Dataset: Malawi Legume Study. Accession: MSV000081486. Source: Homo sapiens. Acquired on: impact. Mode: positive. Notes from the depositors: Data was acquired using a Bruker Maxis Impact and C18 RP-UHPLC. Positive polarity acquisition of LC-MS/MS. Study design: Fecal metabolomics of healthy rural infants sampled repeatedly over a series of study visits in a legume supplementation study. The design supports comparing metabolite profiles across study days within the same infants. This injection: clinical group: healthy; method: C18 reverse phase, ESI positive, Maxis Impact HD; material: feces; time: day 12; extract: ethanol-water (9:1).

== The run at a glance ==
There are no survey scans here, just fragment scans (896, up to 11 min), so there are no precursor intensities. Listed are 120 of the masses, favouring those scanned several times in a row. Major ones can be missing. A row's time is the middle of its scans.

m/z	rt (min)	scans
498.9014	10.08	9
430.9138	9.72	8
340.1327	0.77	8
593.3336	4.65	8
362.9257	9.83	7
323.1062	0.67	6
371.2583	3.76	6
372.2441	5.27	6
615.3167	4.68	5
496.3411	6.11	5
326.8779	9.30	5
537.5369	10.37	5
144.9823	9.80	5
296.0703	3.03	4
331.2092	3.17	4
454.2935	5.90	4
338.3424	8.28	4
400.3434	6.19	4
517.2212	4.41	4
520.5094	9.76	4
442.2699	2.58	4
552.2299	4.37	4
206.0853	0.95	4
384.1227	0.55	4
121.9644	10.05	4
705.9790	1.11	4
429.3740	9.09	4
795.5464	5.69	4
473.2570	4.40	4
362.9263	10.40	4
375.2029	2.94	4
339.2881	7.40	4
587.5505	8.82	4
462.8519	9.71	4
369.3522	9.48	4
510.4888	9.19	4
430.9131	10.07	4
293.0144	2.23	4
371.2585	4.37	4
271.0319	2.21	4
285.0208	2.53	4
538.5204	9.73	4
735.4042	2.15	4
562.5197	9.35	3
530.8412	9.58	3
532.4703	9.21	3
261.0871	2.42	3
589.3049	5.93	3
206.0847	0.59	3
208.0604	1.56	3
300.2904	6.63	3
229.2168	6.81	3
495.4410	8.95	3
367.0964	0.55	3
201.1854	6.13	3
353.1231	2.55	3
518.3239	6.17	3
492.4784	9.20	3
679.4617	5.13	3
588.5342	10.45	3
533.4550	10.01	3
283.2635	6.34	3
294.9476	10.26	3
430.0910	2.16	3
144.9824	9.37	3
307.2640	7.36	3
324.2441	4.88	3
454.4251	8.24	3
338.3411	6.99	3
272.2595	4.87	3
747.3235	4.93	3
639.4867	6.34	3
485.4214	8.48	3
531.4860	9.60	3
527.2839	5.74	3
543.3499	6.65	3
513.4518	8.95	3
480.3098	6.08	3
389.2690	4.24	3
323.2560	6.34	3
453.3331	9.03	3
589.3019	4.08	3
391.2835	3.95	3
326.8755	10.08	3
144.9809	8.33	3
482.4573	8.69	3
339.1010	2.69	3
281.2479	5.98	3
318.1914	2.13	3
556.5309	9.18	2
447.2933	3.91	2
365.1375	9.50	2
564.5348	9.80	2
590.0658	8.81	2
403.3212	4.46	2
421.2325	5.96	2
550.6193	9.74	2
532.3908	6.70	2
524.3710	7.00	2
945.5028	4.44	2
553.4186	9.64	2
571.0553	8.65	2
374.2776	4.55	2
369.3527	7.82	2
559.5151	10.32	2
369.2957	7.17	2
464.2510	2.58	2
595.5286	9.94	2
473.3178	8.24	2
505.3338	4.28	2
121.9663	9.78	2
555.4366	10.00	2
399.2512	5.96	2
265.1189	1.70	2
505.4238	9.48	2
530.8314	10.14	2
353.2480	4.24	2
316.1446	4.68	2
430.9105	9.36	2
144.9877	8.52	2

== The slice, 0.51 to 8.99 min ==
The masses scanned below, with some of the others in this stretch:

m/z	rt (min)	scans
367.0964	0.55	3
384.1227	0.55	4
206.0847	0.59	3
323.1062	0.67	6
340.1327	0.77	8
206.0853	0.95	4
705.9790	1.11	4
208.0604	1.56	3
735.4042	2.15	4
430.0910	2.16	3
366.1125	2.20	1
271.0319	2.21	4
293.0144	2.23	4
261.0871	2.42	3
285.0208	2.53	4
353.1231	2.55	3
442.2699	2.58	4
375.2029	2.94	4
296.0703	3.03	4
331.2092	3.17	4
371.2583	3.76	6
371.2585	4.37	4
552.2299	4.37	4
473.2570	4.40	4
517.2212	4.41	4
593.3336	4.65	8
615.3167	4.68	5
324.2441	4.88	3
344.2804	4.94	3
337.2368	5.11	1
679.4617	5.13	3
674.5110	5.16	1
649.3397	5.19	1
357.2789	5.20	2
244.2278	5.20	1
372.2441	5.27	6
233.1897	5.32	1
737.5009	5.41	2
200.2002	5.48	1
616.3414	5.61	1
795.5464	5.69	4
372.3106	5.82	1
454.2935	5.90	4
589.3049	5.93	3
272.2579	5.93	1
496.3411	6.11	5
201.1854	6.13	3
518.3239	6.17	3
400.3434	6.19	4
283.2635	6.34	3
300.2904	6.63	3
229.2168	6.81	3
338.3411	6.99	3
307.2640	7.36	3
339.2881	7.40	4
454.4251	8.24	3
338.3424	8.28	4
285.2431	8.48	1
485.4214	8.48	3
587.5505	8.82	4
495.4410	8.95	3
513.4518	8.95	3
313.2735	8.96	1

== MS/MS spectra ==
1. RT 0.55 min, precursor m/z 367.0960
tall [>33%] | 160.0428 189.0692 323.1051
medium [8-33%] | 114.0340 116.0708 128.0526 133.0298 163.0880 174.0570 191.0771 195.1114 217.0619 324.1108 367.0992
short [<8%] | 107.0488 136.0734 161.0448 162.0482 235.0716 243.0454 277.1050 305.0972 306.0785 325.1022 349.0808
Likely formula C16H18N2O6S ([M+H]+, ion C16H19N2O6S+). Confidence 0.97.
Peaks:
- 107.0488 C7H7O+
- 116.0708 C5H10NO2+
- 128.0526 C6H10NS+
- 133.0298 C8H5O2+
- 160.0428 C6H10NO2S+
- 163.0880 C9H11N2O+
- 195.1114 C10H15N2O2+
- 217.0619 C11H9N2O3+
- 235.0716 C11H11N2O4+
- 243.0454 C9H11N2O4S+
- 277.1050 C15H17O5+
- 305.0972 C15H17N2O3S+
- 306.0785 C15H16NO4S+
- 323.1051 C15H19N2O4S+
- 367.0992 C16H19N2O6S+ (precursor)

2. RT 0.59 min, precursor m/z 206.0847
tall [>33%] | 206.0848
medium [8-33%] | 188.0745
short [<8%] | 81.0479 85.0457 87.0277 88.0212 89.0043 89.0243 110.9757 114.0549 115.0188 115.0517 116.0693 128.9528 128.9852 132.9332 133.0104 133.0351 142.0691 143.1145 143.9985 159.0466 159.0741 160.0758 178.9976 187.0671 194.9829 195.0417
Likely formula C8H15NO3S ([M+H]+, ion C8H16NO3S+). Confidence 0.80.
Peaks:
- 88.0212 C3H6NS+
- 89.0243 C3H5O3+
- 114.0549 C5H8NO2+
- 142.0691 C7H12NS+
- 159.0466 C7H11O2S+
- 188.0745 C8H14NO2S+
- 206.0848 C8H16NO3S+ (precursor)

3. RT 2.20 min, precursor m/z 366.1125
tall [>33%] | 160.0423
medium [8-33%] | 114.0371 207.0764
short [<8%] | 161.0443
Likely formula C16H19N3O5S ([M+H]+, ion C16H20N3O5S+). Confidence 0.98. Likely class: Peptidomimetics.
Ranked candidates for C16H19N3O5S [M+H]+:
- amoxicillin diketopiperazine, CC1(C)SC(C2NC(=O)C(c3ccc(O)cc3)NC2=O)NC1C(=O)O 18%
- not listed 82%
Peaks:
- 114.0371 C5H8NS+
- 160.0423 C6H10NO2S+
- 207.0764 C10H11N2O3+

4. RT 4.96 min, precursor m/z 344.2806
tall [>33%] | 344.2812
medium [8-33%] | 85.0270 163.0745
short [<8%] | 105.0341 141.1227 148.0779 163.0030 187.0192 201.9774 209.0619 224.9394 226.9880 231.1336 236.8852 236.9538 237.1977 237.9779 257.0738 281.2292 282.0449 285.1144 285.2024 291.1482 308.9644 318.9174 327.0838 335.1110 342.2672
Best ion formula, uncertain: C19H38NO4+.

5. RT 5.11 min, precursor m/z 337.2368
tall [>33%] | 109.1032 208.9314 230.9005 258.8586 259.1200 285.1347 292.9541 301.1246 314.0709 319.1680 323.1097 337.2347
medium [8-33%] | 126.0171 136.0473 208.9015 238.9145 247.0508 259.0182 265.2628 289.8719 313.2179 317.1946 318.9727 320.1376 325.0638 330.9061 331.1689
Best ion formula, uncertain: C20H33O4+. This scan alone may not settle the call.

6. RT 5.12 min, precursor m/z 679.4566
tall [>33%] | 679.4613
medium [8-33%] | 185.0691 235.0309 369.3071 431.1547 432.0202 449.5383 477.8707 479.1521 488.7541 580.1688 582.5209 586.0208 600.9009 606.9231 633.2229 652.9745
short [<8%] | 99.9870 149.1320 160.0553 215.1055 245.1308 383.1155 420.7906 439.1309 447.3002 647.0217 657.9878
Best ion formula, uncertain: C33H68NaO12+. Another ion of the same compound would help confirm this.

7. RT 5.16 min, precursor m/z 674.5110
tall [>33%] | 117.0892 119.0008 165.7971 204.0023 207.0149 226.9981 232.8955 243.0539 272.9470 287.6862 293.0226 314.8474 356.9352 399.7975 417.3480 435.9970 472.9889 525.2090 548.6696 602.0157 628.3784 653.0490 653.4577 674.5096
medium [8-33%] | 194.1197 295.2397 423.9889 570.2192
Best ion formula, uncertain: C33H72NO12+. This scan alone may not settle the call. Some main peaks are unassigned, so the spectrum may be mixed.

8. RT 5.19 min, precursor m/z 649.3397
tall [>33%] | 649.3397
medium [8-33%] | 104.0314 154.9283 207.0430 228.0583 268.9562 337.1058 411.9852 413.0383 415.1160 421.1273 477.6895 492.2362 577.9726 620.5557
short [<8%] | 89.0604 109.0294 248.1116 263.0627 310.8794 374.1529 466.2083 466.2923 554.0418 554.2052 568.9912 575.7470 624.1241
Small ions: 109.0294 C6H5O2+, 89.0604 C4H9O2+. Commonly read as 89.0604 (polyethylene glycol unit), though other structures fit.

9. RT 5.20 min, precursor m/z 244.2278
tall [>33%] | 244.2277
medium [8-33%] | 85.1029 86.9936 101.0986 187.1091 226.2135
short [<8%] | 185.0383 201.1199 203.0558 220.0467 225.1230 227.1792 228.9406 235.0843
Best ion formula, uncertain: C14H30NO2+.

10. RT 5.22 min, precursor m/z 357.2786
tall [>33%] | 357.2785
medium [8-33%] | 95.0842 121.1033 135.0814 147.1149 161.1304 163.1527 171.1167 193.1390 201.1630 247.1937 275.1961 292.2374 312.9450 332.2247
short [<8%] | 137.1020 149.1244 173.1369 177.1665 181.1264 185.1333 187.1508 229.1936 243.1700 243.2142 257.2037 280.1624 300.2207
Best ion formula, uncertain: C24H37O2+.

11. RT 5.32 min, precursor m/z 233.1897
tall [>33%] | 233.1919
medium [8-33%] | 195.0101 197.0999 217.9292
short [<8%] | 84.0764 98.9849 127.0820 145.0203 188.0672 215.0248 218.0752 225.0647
Best ion formula, uncertain: C16H25O+. This scan alone may not settle the call.

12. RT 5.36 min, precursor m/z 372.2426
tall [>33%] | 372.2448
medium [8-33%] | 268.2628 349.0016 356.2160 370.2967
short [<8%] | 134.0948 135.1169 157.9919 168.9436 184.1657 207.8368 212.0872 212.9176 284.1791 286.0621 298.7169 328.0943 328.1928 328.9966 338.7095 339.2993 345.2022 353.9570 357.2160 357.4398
Ion formula C25H30N3+; adduct and structure open. This scan alone may not settle the call.

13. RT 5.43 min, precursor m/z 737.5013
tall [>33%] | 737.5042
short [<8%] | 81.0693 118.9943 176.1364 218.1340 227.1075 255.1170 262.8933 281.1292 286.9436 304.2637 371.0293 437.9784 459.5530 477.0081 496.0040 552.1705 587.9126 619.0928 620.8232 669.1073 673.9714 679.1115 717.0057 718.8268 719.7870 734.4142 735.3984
Ion formula C36H74NaO13+; adduct and structure open. Another ion of the same compound would help confirm this.

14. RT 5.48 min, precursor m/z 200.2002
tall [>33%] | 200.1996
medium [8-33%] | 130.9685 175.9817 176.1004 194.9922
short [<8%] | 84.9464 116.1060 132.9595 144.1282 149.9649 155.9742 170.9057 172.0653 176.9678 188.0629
Best ion formula, uncertain: C12H26NO+. This scan alone may not settle the call.

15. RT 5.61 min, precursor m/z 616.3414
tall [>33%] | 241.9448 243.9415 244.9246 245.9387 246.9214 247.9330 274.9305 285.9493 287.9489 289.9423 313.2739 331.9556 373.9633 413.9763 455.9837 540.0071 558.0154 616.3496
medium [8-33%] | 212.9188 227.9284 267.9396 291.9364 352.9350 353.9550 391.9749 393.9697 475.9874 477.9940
Best ion formula, uncertain: C27H55NO12P+. This scan alone may not settle the call. Some main peaks are unassigned, so the spectrum may be mixed.

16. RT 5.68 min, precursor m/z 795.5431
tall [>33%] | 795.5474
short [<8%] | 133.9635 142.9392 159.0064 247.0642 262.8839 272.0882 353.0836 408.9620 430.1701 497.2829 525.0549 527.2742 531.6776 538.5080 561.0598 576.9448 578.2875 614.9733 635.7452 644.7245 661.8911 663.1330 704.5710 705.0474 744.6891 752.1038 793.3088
Best ion formula, uncertain: C39H80NaO14+. Another ion of the same compound would help confirm this.

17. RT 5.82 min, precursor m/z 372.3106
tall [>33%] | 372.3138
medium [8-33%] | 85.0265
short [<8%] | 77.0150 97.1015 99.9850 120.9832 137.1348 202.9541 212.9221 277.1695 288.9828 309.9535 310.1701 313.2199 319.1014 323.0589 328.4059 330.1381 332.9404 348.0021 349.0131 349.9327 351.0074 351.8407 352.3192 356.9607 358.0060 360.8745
Ion formula C21H42NO4+; adduct and structure open. This scan alone may not settle the call.

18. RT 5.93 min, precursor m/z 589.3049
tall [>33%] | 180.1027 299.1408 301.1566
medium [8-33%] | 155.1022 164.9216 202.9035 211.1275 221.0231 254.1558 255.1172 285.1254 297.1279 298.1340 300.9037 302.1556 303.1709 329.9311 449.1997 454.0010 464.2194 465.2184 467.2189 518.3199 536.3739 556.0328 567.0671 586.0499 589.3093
Best ion formula, uncertain: C33H41N4O6+. This scan alone may not settle the call. Confidence 0.76.
Ranked candidates for C33H40N4O6 [M+H]+:
- C=CC1=C(C)C(CC2=NC(=Cc3[nH]c(CC4NC(=O)C(C)=C4CC)c(C)c3CCC(=O)O)C(CCC(=O)O)=C2C)NC1=O 23%
- not listed 77%
Peaks:
- 180.1027 C10H14NO2+
- 211.1275 C7H19N2O5+
- 254.1558 C17H20NO+
- 255.1172 C20H15+
- 297.1279 C22H17O+
- 298.1340 C20H16N3+
- 302.1556 C21H20NO+
- 303.1709 C17H23N2O3+
- 465.2184 C30H29N2O3+
- 589.3093 C33H41N4O6+ (precursor)

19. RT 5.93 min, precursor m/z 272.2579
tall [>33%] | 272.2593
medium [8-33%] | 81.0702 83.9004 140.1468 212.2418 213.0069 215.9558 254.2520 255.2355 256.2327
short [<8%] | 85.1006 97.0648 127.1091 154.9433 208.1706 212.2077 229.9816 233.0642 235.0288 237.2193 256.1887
Ion formula C16H34NO2+; adduct and structure open.

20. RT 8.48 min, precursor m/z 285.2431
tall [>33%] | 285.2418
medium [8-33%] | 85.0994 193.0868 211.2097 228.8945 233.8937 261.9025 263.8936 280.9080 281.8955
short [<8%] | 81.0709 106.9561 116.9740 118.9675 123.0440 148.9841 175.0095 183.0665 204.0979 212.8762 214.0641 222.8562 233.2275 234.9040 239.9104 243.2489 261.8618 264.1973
Best ion formula, uncertain: C17H33O3+. May be an in-source fragment.

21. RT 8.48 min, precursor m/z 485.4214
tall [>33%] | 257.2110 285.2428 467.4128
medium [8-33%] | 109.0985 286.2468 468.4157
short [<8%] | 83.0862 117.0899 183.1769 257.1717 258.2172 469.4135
Best ion formula, uncertain: C29H57O5+.
Peaks:
- 83.0862 C6H11+
- 117.0899 C6H13O2+
- 257.2110 C15H29O3+
- 285.2428 C17H33O3+
- 467.4128 C29H55O4+

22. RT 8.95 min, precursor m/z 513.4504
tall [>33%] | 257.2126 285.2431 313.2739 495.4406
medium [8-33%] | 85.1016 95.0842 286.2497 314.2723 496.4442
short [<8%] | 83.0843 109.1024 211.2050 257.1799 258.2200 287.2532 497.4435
Likely formula C31H60O5 ([M+H]+, ion C31H61O5+). Confidence 0.98. Likely class: Glycerolipids.
Peaks:
- 83.0843 C6H11+
- 85.1016 C6H13+
- 109.1024 C8H13+
- 211.2050 C14H27O+
- 257.2126 C15H29O3+
- 285.2431 C17H33O3+
- 313.2739 C19H37O3+
- 495.4406 C31H59O4+

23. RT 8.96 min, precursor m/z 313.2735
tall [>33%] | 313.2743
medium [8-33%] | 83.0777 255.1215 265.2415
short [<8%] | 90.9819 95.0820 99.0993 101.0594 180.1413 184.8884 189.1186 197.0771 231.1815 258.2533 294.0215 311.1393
Best ion formula, uncertain: C19H37O3+. This scan alone may not settle the call.

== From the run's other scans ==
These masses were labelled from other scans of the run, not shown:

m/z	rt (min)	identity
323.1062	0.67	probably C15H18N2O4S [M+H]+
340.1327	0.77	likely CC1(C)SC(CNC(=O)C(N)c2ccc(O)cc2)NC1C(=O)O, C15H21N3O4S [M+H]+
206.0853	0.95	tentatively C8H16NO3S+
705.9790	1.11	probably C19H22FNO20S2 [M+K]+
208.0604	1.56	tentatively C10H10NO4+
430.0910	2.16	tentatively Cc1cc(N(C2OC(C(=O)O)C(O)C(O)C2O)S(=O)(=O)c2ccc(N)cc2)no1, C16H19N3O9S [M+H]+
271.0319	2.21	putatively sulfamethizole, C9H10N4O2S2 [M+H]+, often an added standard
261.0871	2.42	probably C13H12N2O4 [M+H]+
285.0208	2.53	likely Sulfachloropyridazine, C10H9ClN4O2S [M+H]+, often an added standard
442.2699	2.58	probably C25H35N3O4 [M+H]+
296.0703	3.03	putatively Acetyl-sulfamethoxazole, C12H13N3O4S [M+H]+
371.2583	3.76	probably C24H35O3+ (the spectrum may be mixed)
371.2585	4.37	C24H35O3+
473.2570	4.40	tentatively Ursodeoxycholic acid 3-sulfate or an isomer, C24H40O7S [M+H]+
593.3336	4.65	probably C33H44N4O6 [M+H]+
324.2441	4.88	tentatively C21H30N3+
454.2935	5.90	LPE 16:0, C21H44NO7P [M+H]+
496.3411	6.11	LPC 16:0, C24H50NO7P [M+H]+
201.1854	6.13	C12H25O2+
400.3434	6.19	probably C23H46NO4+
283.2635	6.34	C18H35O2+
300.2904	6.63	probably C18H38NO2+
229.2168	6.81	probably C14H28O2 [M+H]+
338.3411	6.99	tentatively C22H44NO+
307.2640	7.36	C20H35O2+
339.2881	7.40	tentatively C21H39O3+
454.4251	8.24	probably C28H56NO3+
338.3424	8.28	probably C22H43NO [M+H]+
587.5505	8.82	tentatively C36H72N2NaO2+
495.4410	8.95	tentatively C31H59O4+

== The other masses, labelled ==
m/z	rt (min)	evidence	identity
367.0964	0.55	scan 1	probably C16H18N2O6S [M+H]+
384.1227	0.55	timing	probably [M+NH4]+ of the molecule that gives 367.0964 (C16H18N2O6S)
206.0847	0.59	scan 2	probably C8H15NO3S [M+H]+
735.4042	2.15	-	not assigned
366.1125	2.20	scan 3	probably C16H19N3O5S [M+H]+
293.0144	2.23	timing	probably [M+Na]+ of the molecule that gives 271.0319 (putatively sulfamethizole), often an added standard
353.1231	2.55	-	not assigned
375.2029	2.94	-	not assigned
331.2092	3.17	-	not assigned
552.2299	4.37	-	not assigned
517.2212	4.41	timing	probably [M+2Na-H]+ of the molecule that gives 473.2570 (tentatively Ursodeoxycholic acid 3-sulfate or an isomer)
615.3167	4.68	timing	probably [M+Na]+ of the molecule that gives 593.3336 (C33H44N4O6)
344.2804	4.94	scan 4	tentatively C19H38NO4+
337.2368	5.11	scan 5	tentatively C20H33O4+
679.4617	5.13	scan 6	tentatively C33H68NaO12+
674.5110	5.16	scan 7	tentatively C33H72NO12+ (the spectrum may be mixed)
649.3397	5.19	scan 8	not assigned
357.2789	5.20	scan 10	tentatively C24H37O2+
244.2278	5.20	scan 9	tentatively C14H30NO2+
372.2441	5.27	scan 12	probably C25H30N3+
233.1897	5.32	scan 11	tentatively C16H25O+
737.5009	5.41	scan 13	probably C36H74NaO13+
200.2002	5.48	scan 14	tentatively C12H26NO+
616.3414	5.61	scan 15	tentatively C27H55NO12P+ (the spectrum may be mixed)
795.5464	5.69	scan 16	tentatively C39H80NaO14+
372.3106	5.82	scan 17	probably C21H42NO4+
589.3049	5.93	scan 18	tentatively C33H41N4O6+
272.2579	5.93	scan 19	probably C16H34NO2+
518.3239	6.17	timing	probably [M+Na]+ of the molecule that gives 496.3411 (LPC 16:0)
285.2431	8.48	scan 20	tentatively C17H33O3+
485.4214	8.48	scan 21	tentatively C29H57O5+
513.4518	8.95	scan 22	probably C31H60O5 [M+H]+
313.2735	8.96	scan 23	tentatively C19H37O3+

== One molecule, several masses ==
- At 0.55 min, 2 masses probably come from one molecule, C16H18N2O6S: 367.0964 [M+H]+ and 384.1227 [M+NH4]+.
- At 2.21 min, 2 masses probably come from one molecule, putatively sulfamethizole (C9H10N4O2S2), often an added standard: 271.0319 [M+H]+ and 293.0144 [M+Na]+.
- At 4.40 min, 2 masses probably come from one molecule, tentatively Ursodeoxycholic acid 3-sulfate or an isomer (C24H40O7S): 473.2570 [M+H]+ and 517.2212 [M+2Na-H]+.
- At 4.65 min, 2 masses probably come from one molecule, C33H44N4O6: 593.3336 [M+H]+ and 615.3167 [M+Na]+.
- At 6.11 min, 2 masses probably come from one molecule, LPC 16:0 (C24H50NO7P): 496.3411 [M+H]+ and 518.3239 [M+Na]+.